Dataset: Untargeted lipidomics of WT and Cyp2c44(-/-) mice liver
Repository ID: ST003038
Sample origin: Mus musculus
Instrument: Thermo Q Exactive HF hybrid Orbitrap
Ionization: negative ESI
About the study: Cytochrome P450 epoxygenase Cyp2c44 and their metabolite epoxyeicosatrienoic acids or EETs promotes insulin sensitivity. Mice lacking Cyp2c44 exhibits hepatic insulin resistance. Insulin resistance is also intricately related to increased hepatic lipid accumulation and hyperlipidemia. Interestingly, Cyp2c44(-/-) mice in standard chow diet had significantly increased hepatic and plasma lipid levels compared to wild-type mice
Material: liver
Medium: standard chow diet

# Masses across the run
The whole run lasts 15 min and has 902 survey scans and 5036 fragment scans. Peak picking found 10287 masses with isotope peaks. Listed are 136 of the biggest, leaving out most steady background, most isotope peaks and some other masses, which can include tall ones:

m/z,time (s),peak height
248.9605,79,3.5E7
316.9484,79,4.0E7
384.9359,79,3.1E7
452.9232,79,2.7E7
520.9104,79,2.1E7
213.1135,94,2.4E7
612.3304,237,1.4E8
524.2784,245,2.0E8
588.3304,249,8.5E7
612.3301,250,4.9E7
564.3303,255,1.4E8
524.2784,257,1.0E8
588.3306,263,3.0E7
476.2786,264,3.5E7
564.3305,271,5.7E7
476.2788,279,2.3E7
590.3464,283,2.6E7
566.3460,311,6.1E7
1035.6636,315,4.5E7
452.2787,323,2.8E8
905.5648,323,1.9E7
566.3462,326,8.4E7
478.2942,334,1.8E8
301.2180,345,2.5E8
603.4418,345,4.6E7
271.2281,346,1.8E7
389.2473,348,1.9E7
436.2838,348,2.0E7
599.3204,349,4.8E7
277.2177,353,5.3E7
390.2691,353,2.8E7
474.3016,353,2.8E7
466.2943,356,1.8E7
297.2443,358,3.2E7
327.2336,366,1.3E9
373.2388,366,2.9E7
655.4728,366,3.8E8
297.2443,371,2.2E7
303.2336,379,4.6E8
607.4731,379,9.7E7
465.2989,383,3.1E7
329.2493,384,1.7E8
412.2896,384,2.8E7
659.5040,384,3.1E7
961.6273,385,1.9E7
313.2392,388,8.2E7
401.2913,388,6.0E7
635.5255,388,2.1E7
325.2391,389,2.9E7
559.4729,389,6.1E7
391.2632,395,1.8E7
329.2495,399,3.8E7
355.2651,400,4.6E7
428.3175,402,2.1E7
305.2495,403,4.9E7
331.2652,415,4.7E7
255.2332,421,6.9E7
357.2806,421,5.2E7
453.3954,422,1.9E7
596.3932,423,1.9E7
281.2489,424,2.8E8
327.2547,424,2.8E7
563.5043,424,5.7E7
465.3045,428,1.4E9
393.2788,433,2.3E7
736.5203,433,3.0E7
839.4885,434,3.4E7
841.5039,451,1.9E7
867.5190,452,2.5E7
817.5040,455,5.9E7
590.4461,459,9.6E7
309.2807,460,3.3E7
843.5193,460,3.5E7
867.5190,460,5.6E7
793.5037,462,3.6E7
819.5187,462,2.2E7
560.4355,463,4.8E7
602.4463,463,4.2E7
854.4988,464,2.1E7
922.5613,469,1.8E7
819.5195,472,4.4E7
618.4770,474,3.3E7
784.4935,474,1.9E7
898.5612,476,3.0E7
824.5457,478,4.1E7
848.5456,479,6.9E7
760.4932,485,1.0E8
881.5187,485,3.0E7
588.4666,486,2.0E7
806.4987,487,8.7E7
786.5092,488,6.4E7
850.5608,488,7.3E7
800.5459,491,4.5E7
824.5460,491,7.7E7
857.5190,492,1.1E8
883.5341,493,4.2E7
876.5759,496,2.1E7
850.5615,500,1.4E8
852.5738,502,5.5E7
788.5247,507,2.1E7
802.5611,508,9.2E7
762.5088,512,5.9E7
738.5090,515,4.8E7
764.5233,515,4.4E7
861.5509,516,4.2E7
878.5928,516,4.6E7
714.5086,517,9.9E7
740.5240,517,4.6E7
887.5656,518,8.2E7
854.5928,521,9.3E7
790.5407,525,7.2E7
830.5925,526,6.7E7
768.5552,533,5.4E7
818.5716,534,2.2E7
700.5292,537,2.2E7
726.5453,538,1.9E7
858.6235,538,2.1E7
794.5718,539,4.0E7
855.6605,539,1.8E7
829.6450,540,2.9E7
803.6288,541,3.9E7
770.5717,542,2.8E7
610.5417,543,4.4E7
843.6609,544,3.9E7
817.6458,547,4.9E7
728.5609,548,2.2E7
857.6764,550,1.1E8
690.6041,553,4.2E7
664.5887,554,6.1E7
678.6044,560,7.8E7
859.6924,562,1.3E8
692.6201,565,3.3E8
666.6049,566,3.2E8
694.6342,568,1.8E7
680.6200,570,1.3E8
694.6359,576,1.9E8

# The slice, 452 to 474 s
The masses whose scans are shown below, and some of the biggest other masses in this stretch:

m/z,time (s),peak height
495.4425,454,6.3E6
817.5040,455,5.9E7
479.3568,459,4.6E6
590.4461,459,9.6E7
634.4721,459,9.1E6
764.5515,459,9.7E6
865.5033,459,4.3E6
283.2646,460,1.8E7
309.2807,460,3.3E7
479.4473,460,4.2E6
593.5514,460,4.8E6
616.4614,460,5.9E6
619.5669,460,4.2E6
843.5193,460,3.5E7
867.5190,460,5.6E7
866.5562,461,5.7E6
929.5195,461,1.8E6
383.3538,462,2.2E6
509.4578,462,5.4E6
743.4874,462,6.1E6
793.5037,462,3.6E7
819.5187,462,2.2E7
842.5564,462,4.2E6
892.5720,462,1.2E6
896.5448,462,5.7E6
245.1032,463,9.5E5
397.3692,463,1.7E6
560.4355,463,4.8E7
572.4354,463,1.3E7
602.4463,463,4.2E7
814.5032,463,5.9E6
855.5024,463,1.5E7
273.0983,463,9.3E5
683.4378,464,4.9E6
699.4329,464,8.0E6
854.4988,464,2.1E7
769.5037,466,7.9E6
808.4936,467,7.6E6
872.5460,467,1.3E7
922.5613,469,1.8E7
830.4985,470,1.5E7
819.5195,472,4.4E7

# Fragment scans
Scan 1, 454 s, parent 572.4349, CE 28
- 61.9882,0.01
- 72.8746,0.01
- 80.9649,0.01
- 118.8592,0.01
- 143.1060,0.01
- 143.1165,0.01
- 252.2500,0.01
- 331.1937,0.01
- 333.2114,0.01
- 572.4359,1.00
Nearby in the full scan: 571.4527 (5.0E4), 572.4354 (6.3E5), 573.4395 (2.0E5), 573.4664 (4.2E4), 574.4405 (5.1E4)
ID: The ion is C32H62NO5S-. This scan alone may not settle the call.

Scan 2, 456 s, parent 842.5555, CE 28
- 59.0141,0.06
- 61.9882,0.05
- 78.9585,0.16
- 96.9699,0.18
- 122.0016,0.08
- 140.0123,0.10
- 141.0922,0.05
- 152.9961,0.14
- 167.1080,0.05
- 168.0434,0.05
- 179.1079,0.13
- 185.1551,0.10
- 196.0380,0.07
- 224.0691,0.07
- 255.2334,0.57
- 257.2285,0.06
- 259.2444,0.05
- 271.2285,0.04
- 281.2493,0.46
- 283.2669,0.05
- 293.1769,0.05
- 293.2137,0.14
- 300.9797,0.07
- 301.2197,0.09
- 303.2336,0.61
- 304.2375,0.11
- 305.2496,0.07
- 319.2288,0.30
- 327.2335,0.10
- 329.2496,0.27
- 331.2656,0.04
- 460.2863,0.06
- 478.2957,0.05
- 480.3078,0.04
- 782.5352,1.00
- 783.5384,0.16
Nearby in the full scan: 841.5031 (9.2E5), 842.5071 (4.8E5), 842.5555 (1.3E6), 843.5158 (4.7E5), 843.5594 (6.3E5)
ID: Likely formula C44H80NO9P ([M+HCOO]-, ion C45H81NO11P-). (p = 0.83). Class: Glycerophospholipids.
Peaks: 59.0141: C2H3O2- | 78.9585: O3P- | 96.9699: H2O4P- | 122.0016: C2H5NO3P- | 140.0123: C2H7NO4P- | 141.0922: C8H13O2- | 152.9961: C3H6O5P- | 167.1080: C10H15O2- | 168.0434: C4H11NO4P- | 179.1079: C11H15O2- | 185.1551: C11H21O2- | 196.0380: C5H11NO5P- | 224.0691: C7H15NO5P- | 255.2334: C16H31O2- | 257.2285: C19H29- | 259.2444: C19H31- | 281.2493: C18H33O2- | 293.1769: C17H25O4- | 293.2137: C18H29O3- | 303.2336: C20H31O2- | 305.2496: C20H33O2- | 319.2288: C20H31O3- | 327.2335: C22H31O2- | 329.2496: C22H33O2- | 460.2863: C30H38NO3- | 478.2957: C23H45NO7P- | 782.5352: C43H77NO9P- (C2H4O2 lost)

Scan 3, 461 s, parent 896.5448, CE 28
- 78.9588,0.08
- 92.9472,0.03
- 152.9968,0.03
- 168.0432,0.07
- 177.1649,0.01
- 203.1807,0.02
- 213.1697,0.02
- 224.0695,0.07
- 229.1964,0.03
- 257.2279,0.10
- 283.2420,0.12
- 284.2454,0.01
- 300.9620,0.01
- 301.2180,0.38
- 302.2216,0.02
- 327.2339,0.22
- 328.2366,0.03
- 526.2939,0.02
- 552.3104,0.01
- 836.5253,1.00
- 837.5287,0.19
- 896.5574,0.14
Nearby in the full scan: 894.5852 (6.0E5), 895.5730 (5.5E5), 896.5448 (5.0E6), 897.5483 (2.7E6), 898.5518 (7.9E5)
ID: Fragments are those of a phosphatidylcholine. Mass fits PC 20:5_22:6, C50H78NO8P, as [M+HCOO]-. Double-bond positions are not determined.
Peaks: 78.9588: O3P- | 168.0432: C4H11NO4P- | 224.0695: C7H15NO5P- | 257.2279: C19H29- | 301.2180: C20H29O2- | 327.2339: C22H31O2- | 836.5253: C49H75NO8P- (C2H4O2 lost)

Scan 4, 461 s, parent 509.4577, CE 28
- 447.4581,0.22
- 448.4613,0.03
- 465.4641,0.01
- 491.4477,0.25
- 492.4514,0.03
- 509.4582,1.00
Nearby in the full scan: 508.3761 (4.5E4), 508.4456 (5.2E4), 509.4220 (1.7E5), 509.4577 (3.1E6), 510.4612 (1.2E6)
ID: Likely formula C32H62O4 ([M-H]-, ion C32H61O4-). (p = 0.98). Class: Fatty Acyls.
Peaks: 447.4581: C31H59O- (CH2O3 lost) | 491.4477: C32H59O3- (H2O lost) | 509.4582: C32H61O4- precursor
Chance of each structure for C32H62O4 [M-H]-: dotriacontanedioic acid, O=C(O)CCCCCCCCCCCCCCCCCCCCCCCCCCCCCCC(=O)O (0.30) | 15,16-dimethyltriacontanedioic acid, CC(CCCCCCCCCCCCCC(=O)O)C(C)CCCCCCCCCCCCCC(=O)O (0.04) | other (0.66)

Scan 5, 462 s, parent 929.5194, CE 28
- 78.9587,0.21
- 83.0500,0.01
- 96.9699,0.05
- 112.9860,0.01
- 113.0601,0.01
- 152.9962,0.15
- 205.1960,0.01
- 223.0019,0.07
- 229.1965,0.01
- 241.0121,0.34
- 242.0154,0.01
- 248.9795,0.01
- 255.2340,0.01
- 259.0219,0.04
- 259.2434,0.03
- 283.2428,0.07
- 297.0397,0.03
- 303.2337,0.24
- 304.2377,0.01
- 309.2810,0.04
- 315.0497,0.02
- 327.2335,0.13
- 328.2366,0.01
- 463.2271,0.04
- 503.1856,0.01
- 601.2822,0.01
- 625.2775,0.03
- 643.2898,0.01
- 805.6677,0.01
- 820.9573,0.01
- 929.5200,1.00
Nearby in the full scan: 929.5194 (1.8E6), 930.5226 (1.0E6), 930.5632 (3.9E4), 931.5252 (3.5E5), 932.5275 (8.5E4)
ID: PI 20:4_22:6, C51H79O13P, [M-H]-; phosphatidylinositol by its class-specific fragments.
Peaks: 78.9587: O3P- | 96.9699: H2O4P- | 152.9962: C3H6O5P- | 223.0019: C6H8O7P- | 241.0121: C6H10O8P- | 259.0219: C6H12O9P- | 259.2434: C19H31- | 283.2428: C21H31- | 303.2337: C20H31O2- | 309.2810: C20H37O2- | 315.0497: C9H16O10P- | 327.2335: C22H31O2- | 625.2775: C31H46O11P- | 929.5200: C51H78O13P- precursor

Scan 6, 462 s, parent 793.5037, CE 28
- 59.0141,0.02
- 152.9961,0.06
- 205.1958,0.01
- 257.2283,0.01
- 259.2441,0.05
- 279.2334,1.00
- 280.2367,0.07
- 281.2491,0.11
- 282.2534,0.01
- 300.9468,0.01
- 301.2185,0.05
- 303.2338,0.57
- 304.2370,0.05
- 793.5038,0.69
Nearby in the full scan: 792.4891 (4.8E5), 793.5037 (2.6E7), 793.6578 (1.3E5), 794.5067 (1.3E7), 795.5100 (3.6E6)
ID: Fragments are those of a phosphatidylglycerol (or its isomer BMP). Mass fits PG 18:2_20:4, C44H75O10P, as [M-H]-.
Peaks: 152.9961: C3H6O5P- | 259.2441: C19H31- | 279.2334: C18H31O2- | 281.2491: C18H33O2- | 301.2185: C20H29O2- | 303.2338: C20H31O2- | 793.5038: C44H74O10P- precursor

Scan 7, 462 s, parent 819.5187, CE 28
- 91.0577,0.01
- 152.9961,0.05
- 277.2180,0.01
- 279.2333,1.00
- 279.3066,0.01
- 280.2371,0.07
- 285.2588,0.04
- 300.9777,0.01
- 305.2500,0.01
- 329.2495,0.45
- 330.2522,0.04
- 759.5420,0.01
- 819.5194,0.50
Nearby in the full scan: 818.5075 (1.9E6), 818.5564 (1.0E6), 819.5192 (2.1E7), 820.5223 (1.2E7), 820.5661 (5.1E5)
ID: The fragments point to phosphatidylglycerol (or its isomer BMP): PG 18:2_22:5, C46H77O10P, [M-H]-.
Peaks: 152.9961: C3H6O5P- | 279.2333: C18H31O2- | 329.2495: C22H33O2- | 819.5194: C46H76O10P- precursor

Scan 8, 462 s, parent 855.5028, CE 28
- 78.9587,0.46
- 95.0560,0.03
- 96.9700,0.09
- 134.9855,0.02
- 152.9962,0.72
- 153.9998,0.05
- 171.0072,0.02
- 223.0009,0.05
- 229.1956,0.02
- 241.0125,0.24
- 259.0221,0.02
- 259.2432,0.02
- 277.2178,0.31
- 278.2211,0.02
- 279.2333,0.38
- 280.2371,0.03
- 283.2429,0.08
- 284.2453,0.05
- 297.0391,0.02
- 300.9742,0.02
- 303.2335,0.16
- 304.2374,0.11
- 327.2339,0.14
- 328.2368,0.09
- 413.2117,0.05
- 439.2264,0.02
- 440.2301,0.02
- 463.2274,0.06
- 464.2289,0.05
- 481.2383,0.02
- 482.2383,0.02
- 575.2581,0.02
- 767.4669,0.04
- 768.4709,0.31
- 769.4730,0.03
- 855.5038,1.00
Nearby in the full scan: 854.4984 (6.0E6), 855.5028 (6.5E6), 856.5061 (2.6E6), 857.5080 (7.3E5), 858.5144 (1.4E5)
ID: Lipid: PI 18:2_18:3 (C45H77O13P, [M-H]-). Double-bond positions are not determined.
Peaks: 78.9587: O3P- | 96.9700: H2O4P- | 152.9962: C3H6O5P- | 223.0009: C6H8O7P- | 241.0125: C6H10O8P- | 277.2178: C18H29O2- | 279.2333: C18H31O2- | 283.2429: C21H31- | 303.2335: C20H31O2- | 327.2339: C22H31O2- | 855.5038: C45H76O13P- precursor

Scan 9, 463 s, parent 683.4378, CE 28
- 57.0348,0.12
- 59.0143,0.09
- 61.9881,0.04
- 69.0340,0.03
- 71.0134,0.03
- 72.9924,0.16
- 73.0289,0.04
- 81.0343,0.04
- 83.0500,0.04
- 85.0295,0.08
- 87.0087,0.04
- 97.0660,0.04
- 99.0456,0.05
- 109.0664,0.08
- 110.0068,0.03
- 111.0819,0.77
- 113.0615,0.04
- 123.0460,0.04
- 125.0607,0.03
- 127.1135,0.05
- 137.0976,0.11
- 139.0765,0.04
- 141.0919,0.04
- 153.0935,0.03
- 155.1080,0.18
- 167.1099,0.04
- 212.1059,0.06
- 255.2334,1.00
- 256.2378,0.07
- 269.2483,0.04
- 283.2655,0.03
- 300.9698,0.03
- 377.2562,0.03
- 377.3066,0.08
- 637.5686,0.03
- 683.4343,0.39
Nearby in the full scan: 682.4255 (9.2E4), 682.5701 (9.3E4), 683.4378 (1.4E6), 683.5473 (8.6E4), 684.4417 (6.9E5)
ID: Tentative composition C37H63O11-. (p = 0.60).
Peaks: 57.0348: C3H5O- | 59.0143: C2H3O2- | 72.9924: C2HO3- | 85.0295: C4H5O2- | 87.0087: C3H3O3- | 97.0660: C6H9O- | 99.0456: C5H7O2- | 109.0664: C7H9O- | 111.0819: C7H11O- | 127.1135: C8H15O- | 137.0976: C9H13O- | 141.0919: C8H13O2- | 155.1080: C9H15O2- | 255.2334: C16H31O2- | 377.3066: C24H41O3- | 683.4343: C37H63O11- precursor
Chance of each structure for C37H64O11 [M-H]-: Kijimicin, CCC(O)C1(C)CC(C)C(O)(C2CC(C)C(C3(C)CCC(C4CCC5(O4)OC(C(C)C(OC)C(C)C(=O)O)C(C)C(OC)C5C)O3)O2)O1 (0.17) | CCC1(C2OC(C3OC(O)(CO)C(C)CC3C)CC2C)CCC(C2(C)CCC3(CC(O)C(C)C(C(C)C(OC)C(C)C(=O)OC)O3)O2)O1 (0.05) | CCC1(C2OC(C3OC(CO)(OC)C(C)CC3C)CC2C)CCC(C2(C)CCC3(CC(O)C(C)C(C(C)C(OC)C(C)C(=O)O)O3)O2)O1 (0.04) | CCC1(C2CCC(CC)(C3OC(C4OC(O)(CO)C(C)CC4C)CC3C)O2)CCC2(CC(O)C(C)C(C(C)C(OC)C(C)C(=O)O)O2)O1 (0.03) | other (0.71)

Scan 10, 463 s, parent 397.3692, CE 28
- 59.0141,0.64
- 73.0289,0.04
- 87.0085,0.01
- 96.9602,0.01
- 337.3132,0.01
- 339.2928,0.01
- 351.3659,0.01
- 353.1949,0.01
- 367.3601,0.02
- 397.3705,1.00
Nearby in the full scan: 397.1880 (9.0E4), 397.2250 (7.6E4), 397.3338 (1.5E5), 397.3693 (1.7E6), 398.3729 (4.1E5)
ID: The ion is C25H49O3-. (p = 1.00).
Peaks: 59.0141: C2H3O2- | 73.0289: C3H5O2- | 397.3705: C25H49O3- precursor

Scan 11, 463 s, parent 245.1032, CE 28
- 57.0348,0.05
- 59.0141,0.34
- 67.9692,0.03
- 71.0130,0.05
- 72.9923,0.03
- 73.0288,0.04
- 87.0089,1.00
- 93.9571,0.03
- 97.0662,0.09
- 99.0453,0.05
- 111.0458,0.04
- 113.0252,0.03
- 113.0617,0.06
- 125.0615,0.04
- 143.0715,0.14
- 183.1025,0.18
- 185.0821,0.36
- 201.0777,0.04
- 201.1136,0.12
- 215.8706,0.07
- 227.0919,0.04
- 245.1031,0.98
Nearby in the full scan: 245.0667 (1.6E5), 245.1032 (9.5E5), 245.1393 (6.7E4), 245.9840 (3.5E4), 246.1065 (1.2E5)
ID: The ion is C11H17O6-. (p = 1.00).
Peaks: 57.0348: C3H5O- | 59.0141: C2H3O2- | 71.0130: C3H3O2- | 73.0288: C3H5O2- | 87.0089: C3H3O3- | 97.0662: C6H9O- | 99.0453: C5H7O2- | 113.0617: C6H9O2- | 125.0615: C7H9O2- | 143.0715: C7H11O3- | 183.1025: C10H15O3- (CH2O3 lost) | 185.0821: C9H13O4- (C2H4O2 lost) | 201.0777: C9H13O5- (C2H4O lost) | 201.1136: C10H17O4- (CO2 lost) | 227.0919: C11H15O5- (H2O lost) | 245.1031: C11H17O6- precursor

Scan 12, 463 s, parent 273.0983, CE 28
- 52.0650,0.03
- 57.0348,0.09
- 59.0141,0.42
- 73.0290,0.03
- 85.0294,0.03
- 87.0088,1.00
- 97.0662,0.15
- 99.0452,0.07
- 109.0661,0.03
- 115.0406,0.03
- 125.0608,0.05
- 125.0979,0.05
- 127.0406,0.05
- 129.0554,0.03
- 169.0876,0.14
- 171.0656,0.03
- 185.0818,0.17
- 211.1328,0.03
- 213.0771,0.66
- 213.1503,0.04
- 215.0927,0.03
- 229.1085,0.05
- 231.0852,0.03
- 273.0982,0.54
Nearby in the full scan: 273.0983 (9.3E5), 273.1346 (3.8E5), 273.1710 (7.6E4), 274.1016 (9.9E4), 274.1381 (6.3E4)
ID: The ion is C12H17O7-. (p = 0.99).
Peaks: 57.0348: C3H5O- | 59.0141: C2H3O2- | 87.0088: C3H3O3- | 97.0662: C6H9O- | 99.0452: C5H7O2- | 125.0608: C7H9O2- | 125.0979: C8H13O- | 127.0406: C6H7O3- | 169.0876: C9H13O3- | 185.0818: C9H13O4- (C3H4O3 lost) | 213.0771: C10H13O5- (C2H4O2 lost) | 229.1085: C11H17O5- (CO2 lost) | 273.0982: C12H17O7- precursor

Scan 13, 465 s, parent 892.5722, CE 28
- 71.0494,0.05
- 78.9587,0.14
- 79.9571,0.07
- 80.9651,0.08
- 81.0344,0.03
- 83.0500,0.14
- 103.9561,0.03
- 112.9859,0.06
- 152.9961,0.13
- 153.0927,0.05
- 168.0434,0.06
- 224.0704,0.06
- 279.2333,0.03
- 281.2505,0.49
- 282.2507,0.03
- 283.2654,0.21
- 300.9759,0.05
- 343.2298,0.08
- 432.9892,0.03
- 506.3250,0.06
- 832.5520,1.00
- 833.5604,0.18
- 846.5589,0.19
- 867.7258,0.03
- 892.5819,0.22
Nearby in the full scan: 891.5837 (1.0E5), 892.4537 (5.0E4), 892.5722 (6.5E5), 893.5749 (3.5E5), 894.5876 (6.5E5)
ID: Probably PC 40:7;O, C48H82NO9P, as [M+HCOO]-. (p = 0.88).
Peaks: 71.0494: C4H7O- | 78.9587: O3P- | 83.0500: C5H7O- | 152.9961: C3H6O5P- | 153.0927: C9H13O2- | 168.0434: C4H11NO4P- | 224.0704: C7H15NO5P- | 283.2654: C18H35O2- | 300.9759: C10H6O9P- | 343.2298: C22H31O3- | 506.3250: C25H49NO7P- | 832.5520: C47H79NO9P- (C2H4O2 lost) | 833.5604: C47H80NO9P-• | 892.5819: C49H83NO11P- precursor

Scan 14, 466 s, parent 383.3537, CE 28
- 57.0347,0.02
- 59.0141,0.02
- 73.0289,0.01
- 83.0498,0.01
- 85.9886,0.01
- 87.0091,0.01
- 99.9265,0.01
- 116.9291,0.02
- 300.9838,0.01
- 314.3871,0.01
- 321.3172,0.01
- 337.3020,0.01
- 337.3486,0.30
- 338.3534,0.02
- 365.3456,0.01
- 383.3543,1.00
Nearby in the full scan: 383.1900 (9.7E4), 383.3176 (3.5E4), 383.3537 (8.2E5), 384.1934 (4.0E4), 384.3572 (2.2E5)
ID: The ion is C24H47O3-. (p = 1.00). Class: Fatty Acyls.
Peaks: 57.0347: C3H5O- | 59.0141: C2H3O2- | 73.0289: C3H5O2- | 321.3172: C22H41O- (C2H6O2 lost) | 337.3486: C23H45O- (CH2O2 lost) | 383.3543: C24H47O3- precursor

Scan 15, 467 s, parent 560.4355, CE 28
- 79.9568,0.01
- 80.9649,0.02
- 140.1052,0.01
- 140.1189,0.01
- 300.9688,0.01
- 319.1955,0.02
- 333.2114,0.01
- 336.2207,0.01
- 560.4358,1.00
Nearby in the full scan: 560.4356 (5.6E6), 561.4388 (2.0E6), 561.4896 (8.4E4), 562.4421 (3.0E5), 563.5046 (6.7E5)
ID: Likely formula C31H63NO5S ([M-H]-, ion C31H62NO5S-). (p = 0.96). Class: Fatty Acyls.
Peaks: 80.9649: HO3S- | 319.1955: C16H31O4S- | 333.2114: C17H33O4S- | 336.2207: C16H34NO4S- | 560.4358: C31H62NO5S- precursor

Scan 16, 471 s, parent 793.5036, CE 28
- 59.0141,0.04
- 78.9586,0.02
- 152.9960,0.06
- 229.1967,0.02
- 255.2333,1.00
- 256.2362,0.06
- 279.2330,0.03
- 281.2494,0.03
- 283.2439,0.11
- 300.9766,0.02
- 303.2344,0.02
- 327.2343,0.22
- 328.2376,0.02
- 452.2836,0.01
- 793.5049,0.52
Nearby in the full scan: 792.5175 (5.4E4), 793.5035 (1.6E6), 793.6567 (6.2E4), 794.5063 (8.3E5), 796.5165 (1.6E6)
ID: PG 16:0_22:6, C44H75O10P, [M-H]-; phosphatidylglycerol (or its isomer BMP) by its class-specific fragments. Double-bond positions are not determined.
Peaks: 152.9960: C3H6O5P- | 255.2333: C16H31O2- | 283.2439: C21H31- | 327.2343: C22H31O2- | 793.5049: C44H74O10P- precursor

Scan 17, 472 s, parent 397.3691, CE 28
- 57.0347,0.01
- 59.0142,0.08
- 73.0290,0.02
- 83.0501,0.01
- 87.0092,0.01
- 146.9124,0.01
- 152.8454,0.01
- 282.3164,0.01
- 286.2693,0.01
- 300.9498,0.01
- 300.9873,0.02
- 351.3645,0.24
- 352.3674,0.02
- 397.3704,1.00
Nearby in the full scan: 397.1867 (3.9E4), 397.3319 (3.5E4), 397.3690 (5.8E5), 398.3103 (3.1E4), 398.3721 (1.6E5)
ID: The ion is C25H49O3-. (p = 1.00). Class: Fatty Acyls.
Peaks: 57.0347: C3H5O- | 59.0142: C2H3O2- | 73.0290: C3H5O2- | 83.0501: C5H7O- | 87.0092: C3H3O3- | 351.3645: C24H47O- (CH2O2 lost) | 397.3704: C25H49O3- precursor

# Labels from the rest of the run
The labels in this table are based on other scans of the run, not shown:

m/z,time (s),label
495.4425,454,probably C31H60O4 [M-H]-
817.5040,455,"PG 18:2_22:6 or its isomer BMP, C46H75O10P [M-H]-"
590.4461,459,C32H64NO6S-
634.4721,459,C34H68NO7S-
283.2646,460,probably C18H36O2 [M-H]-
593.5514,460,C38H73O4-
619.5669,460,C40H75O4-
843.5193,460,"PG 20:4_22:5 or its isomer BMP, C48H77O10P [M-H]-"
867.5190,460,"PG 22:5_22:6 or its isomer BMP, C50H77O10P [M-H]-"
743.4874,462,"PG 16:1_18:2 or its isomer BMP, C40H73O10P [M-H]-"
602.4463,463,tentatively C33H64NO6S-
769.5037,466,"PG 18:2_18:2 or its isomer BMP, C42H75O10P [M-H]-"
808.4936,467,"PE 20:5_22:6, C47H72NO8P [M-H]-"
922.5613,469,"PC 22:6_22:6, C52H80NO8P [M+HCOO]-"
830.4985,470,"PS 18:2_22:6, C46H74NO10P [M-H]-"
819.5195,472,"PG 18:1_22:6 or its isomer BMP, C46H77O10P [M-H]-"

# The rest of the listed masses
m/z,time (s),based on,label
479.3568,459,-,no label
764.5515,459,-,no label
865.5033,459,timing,probably [M+Na-2H]- of the molecule that gives 843.5193 (PG 20:4_22:5 or its isomer BMP)
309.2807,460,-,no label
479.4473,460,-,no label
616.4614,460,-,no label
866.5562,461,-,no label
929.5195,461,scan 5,"PI 20:4_22:6, C51H79O13P [M-H]-"
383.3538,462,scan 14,C24H47O3-
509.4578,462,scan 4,probably C32H62O4 [M-H]-
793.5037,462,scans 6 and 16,"PG 18:2_20:4 or its isomer BMP, C44H75O10P [M-H]-"
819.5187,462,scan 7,"PG 18:2_22:5 or its isomer BMP, C46H77O10P [M-H]-"
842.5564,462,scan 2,probably C44H80NO9P [M+HCOO]-
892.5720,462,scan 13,"likely PC 40:7;O, C48H82NO9P [M+HCOO]-"
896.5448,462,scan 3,"PC 20:5_22:6, C50H78NO8P [M+HCOO]-"
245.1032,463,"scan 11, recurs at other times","C11H17O6- (perhaps background, or a peak's tail)"
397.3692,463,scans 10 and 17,C25H49O3-
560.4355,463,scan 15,probably C31H63NO5S [M-H]-
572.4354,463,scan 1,probably C32H62NO5S-
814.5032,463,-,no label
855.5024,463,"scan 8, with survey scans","probably an isotope peak of 854.4988, and not the ion that its scan alone suggests"
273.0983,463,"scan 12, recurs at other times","C12H17O7- (perhaps background, or a peak's tail)"
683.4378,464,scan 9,tentatively C37H63O11-
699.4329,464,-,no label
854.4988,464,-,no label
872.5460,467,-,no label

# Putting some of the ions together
- At 460 s, 2 masses probably come from one molecule, PG 20:4_22:5 or its isomer BMP (C48H77O10P): 843.5193 [M-H]- and 865.5033 [M+Na-2H]-.